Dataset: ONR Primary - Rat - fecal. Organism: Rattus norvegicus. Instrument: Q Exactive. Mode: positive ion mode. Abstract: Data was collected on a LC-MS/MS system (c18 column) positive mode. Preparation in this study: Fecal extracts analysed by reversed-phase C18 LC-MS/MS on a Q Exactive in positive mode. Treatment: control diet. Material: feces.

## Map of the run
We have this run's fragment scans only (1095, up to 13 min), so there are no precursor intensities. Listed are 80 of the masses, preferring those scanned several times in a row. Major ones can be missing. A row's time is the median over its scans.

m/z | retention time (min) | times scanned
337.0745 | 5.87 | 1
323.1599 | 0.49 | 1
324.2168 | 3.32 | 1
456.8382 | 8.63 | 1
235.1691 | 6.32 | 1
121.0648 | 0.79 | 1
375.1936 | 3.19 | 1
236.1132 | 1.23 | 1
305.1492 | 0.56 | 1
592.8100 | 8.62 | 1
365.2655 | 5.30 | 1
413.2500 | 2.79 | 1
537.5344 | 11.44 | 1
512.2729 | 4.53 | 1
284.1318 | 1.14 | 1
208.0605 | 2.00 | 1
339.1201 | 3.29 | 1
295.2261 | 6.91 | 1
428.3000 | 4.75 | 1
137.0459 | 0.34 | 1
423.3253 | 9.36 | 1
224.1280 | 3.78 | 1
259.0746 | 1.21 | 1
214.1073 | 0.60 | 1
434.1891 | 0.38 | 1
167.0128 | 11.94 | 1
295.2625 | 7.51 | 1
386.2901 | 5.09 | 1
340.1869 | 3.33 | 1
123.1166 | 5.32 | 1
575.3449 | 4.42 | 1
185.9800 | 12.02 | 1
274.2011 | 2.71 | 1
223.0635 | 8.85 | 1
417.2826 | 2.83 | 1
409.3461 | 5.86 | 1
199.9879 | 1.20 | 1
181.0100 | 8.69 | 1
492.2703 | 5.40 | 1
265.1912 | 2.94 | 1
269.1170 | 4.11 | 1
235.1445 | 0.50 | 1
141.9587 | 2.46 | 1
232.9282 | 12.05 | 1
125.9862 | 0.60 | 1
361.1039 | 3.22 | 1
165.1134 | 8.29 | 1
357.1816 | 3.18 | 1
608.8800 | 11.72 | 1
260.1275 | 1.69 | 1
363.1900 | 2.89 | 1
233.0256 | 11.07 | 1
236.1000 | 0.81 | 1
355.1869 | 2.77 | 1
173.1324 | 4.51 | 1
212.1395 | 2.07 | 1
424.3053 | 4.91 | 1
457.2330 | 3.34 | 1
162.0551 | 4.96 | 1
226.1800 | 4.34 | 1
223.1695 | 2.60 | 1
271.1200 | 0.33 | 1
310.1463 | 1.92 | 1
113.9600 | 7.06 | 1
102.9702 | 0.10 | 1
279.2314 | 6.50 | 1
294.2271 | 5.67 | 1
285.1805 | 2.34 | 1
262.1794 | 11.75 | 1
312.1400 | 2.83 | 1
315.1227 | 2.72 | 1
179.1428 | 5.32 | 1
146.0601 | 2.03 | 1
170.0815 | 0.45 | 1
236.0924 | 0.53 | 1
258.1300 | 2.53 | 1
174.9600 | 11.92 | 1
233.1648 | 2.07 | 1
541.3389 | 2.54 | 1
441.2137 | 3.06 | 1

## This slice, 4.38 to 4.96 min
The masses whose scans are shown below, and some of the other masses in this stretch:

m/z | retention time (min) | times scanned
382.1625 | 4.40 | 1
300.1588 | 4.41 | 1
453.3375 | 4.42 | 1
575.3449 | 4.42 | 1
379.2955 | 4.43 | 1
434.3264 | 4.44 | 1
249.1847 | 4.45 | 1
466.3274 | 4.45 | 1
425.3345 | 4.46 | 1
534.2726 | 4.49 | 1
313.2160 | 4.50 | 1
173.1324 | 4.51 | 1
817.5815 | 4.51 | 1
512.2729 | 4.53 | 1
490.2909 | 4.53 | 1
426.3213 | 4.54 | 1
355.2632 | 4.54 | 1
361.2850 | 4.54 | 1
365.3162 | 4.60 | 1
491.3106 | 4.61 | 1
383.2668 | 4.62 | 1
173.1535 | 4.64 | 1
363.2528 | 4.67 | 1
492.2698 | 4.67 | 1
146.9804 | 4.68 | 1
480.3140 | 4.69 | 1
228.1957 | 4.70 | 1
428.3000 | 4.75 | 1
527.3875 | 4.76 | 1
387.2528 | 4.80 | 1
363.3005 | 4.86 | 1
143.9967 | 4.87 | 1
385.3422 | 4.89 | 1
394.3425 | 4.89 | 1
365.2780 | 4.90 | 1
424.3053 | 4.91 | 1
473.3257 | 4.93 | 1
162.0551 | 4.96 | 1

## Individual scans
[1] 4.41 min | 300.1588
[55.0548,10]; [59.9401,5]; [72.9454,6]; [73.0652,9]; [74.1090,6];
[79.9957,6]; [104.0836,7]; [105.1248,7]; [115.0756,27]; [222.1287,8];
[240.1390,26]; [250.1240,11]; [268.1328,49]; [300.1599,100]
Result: Assigned ions: 268.1328 C17H18NO2+, 115.0756 C6H11O2+. Composition C18H22NO3+; not identified further. Confidence 0.93.

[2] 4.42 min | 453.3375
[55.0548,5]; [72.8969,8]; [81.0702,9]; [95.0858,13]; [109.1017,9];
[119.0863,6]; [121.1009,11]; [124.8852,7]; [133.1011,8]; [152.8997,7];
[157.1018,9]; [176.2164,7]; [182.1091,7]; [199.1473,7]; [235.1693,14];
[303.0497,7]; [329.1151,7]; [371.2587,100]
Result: Ion formula probably C30H45O3+. A better scan would help confirm this. Confidence 0.80.

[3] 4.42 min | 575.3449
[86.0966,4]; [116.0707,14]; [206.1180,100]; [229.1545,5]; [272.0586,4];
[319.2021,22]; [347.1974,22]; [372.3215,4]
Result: Fragment formulas: 347.1974 C19H27N2O4+, 206.1180 C12H16NO2+. Ion C30H47N4O7+, likely [M+H]+ of C30H46N4O7; structure open. Confidence 0.81.

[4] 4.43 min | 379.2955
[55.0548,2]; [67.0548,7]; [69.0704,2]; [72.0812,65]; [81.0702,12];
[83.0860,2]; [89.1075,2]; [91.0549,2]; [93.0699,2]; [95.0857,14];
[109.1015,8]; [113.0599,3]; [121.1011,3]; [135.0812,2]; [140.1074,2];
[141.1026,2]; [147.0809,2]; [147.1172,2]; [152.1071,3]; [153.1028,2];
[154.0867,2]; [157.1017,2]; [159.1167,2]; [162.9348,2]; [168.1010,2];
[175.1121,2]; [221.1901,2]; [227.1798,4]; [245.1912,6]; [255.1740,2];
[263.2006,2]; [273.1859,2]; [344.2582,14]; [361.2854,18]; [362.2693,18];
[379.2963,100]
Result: Assigned product ions: 362.2693 C22H36NO3+, 361.2854 C22H37N2O2+, 344.2582 C22H34NO2+, 95.0857 C7H11+, 81.0702 C6H9+, 72.0812 C4H10N+. Ion C22H39N2O3+, likely [M+H]+ of C22H38N2O3; structure open. Confidence 0.82.

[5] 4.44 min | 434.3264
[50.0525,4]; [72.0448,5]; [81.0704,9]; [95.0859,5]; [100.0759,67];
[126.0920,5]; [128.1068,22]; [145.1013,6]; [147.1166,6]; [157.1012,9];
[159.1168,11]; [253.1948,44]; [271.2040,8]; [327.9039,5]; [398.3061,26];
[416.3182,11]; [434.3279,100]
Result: Assigned ions: 416.3182 C26H42NO3+, 398.3061 C26H40NO2+, 128.1068 C7H14NO+, 100.0759 C5H10NO+. Composition C26H44NO4+; not identified further. Confidence 1.00.

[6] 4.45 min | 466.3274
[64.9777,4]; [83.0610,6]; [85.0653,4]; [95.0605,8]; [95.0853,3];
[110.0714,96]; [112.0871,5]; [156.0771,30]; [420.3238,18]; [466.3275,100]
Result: Assigned ions: 420.3238 C24H42N3O3+, 156.0771 C6H10N3O2+, 110.0714 C5H8N3+. Composition C25H44N3O5+; not identified further. Confidence 0.99.

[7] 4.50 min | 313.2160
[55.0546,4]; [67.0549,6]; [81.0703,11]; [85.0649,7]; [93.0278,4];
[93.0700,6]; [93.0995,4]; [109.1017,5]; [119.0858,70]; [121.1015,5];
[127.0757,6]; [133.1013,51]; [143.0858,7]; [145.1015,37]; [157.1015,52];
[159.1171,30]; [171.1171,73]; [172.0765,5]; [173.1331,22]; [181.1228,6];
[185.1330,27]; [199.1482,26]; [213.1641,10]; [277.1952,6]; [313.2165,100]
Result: Ion formula probably C21H29O2+. Confidence 0.81.

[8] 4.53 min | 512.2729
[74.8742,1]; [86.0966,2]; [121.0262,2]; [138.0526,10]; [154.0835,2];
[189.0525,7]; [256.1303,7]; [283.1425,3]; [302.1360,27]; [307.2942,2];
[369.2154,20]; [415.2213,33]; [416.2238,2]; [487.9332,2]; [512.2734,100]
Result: Ion C26H39N3NaO6+, likely [M+Na]+ of C26H39N3O6; structure open. Confidence 0.96. Likely class: Carboxylic acids and derivatives.

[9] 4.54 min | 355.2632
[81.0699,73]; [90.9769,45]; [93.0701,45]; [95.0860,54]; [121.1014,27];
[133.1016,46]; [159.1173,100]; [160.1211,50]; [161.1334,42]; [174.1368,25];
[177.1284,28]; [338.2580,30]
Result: Ion formula probably C24H35O2+. May be an in-source fragment. Confidence 0.70.

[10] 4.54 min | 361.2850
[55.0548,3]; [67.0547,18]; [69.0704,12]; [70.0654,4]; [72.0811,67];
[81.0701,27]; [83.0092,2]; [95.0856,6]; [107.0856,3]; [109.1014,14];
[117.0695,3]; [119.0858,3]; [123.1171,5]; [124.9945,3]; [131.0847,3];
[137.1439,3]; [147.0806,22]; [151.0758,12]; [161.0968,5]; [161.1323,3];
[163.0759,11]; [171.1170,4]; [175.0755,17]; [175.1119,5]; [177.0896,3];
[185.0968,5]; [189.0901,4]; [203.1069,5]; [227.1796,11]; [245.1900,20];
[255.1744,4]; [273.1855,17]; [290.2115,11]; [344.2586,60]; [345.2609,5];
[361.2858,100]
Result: Peaks explained: 344.2586 C22H34NO2+, 81.0701 C6H9+, 72.0811 C4H10N+. Composition C22H37N2O2+; not identified further. Confidence 0.99.

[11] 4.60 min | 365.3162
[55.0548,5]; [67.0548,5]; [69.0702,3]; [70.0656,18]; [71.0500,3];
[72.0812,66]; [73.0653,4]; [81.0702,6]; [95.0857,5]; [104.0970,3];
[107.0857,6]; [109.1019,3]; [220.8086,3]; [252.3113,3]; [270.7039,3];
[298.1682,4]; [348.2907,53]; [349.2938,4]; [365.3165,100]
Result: Assigned product ions: 348.2907 C22H38NO2+, 81.0702 C6H9+, 72.0812 C4H10N+, 70.0656 C4H8N+. Composition C22H41N2O2+; not identified further. Confidence 0.99.

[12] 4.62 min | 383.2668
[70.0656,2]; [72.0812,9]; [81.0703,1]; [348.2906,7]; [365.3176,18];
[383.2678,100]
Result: Composition C22H36N2NaO2+; not identified further. Another ion of the same compound would help confirm this.

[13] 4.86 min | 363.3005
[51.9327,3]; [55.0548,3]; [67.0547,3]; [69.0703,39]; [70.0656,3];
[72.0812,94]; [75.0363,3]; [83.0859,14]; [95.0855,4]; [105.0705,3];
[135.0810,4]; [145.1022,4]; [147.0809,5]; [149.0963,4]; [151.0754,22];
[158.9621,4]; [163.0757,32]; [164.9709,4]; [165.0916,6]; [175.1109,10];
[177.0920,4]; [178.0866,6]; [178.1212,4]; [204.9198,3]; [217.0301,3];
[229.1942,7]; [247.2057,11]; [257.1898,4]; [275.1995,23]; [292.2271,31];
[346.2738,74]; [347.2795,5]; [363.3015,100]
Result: Fragment formulas: 346.2738 C22H36NO2+, 163.0757 C10H11O2+, 72.0812 C4H10N+, 69.0703 C5H9+. Ion C22H39N2O2+, likely [M+H]+ of C22H38N2O2; structure open. Confidence 0.80.

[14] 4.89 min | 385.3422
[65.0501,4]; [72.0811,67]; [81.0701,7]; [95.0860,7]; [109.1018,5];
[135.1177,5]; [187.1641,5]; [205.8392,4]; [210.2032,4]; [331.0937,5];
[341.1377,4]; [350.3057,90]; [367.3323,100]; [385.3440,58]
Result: Fragments: 367.3323 C22H43N2O2+, 350.3057 C22H40NO2+, 95.0860 C7H11+, 72.0811 C4H10N+. Ion C22H45N2O3+, likely [M+H]+ of C22H44N2O3; structure open. Confidence 0.94.

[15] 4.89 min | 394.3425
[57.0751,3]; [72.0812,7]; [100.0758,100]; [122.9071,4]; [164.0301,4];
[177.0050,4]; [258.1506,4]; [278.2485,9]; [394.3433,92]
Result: Assigned product ions: 278.2485 C18H32NO+, 100.0758 C5H10NO+, 72.0812 C4H10N+. Ion C23H44N3O2+, likely [M+H]+ of C23H43N3O2; structure open. Confidence 0.96.
Possible structures for C23H43N3O2 [M+H]+ (probability):
- CCCCCC=CCC=CCCCC(=O)NCCCCNCCCNC(C)=O (in silico), p=15%
- something else, p=85%

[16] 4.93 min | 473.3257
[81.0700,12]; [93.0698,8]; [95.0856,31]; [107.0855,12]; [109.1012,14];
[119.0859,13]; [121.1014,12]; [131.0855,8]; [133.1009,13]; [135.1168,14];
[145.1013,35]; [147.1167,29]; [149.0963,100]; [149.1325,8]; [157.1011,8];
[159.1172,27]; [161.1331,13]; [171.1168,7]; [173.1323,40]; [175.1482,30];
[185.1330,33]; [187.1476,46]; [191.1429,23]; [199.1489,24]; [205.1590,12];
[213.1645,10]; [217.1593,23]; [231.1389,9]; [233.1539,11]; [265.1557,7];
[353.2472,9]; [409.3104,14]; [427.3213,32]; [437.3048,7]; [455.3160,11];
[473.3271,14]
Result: Fragments: 187.1476 C14H19+, 149.0963 C10H13O+. Ion C29H45O5+, likely [M+H]+ of C29H44O5; structure open. Confidence 0.92.

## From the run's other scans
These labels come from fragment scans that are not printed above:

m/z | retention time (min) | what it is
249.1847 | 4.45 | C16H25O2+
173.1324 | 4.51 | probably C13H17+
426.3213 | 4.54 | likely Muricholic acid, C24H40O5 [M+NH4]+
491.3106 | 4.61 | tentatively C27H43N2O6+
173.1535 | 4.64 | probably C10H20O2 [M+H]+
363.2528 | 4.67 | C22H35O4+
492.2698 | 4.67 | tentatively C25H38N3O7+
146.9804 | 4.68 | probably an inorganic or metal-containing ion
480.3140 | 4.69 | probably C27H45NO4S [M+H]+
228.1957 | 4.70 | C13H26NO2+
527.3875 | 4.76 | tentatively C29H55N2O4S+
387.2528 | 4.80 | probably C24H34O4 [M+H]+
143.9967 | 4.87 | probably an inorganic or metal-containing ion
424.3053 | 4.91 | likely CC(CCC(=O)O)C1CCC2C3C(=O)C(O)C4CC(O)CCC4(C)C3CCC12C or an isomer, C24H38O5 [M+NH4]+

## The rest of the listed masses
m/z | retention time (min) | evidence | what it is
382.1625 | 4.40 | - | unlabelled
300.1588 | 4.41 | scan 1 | C18H22NO3+
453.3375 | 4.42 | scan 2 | tentatively C30H45O3+
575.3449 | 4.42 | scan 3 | probably C30H46N4O7 [M+H]+
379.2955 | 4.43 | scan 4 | probably C22H38N2O3 [M+H]+
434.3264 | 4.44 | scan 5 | C26H44NO4+
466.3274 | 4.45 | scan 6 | C25H44N3O5+
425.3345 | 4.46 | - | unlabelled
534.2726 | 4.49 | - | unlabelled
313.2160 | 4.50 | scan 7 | tentatively C21H29O2+
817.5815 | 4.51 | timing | probably [2M+H]+ of the molecule that gives 426.3213 (likely Muricholic acid)
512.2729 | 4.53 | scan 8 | probably C26H39N3O6 [M+Na]+
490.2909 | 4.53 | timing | probably [M+H]+ of the molecule that gives 512.2729 (C26H39N3O6)
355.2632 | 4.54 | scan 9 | tentatively C24H35O2+
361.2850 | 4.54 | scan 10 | C22H37N2O2+
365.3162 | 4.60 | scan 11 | C22H41N2O2+
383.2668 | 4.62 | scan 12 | probably C22H36N2NaO2+
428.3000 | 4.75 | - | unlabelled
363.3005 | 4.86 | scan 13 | probably C22H38N2O2 [M+H]+
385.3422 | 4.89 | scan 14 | probably C22H44N2O3 [M+H]+
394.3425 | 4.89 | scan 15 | probably C23H43N3O2 [M+H]+
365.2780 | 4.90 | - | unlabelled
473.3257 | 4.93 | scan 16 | probably C29H44O5 [M+H]+
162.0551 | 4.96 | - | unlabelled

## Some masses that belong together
- At 4.53 min, 2 masses probably come from one molecule, C26H39N3O6: 512.2729 [M+Na]+ and 490.2909 [M+H]+.
- At 4.54 min, 2 masses probably come from one molecule, likely Muricholic acid (C24H40O5): 426.3213 [M+NH4]+ and 817.5815 [2M+H]+.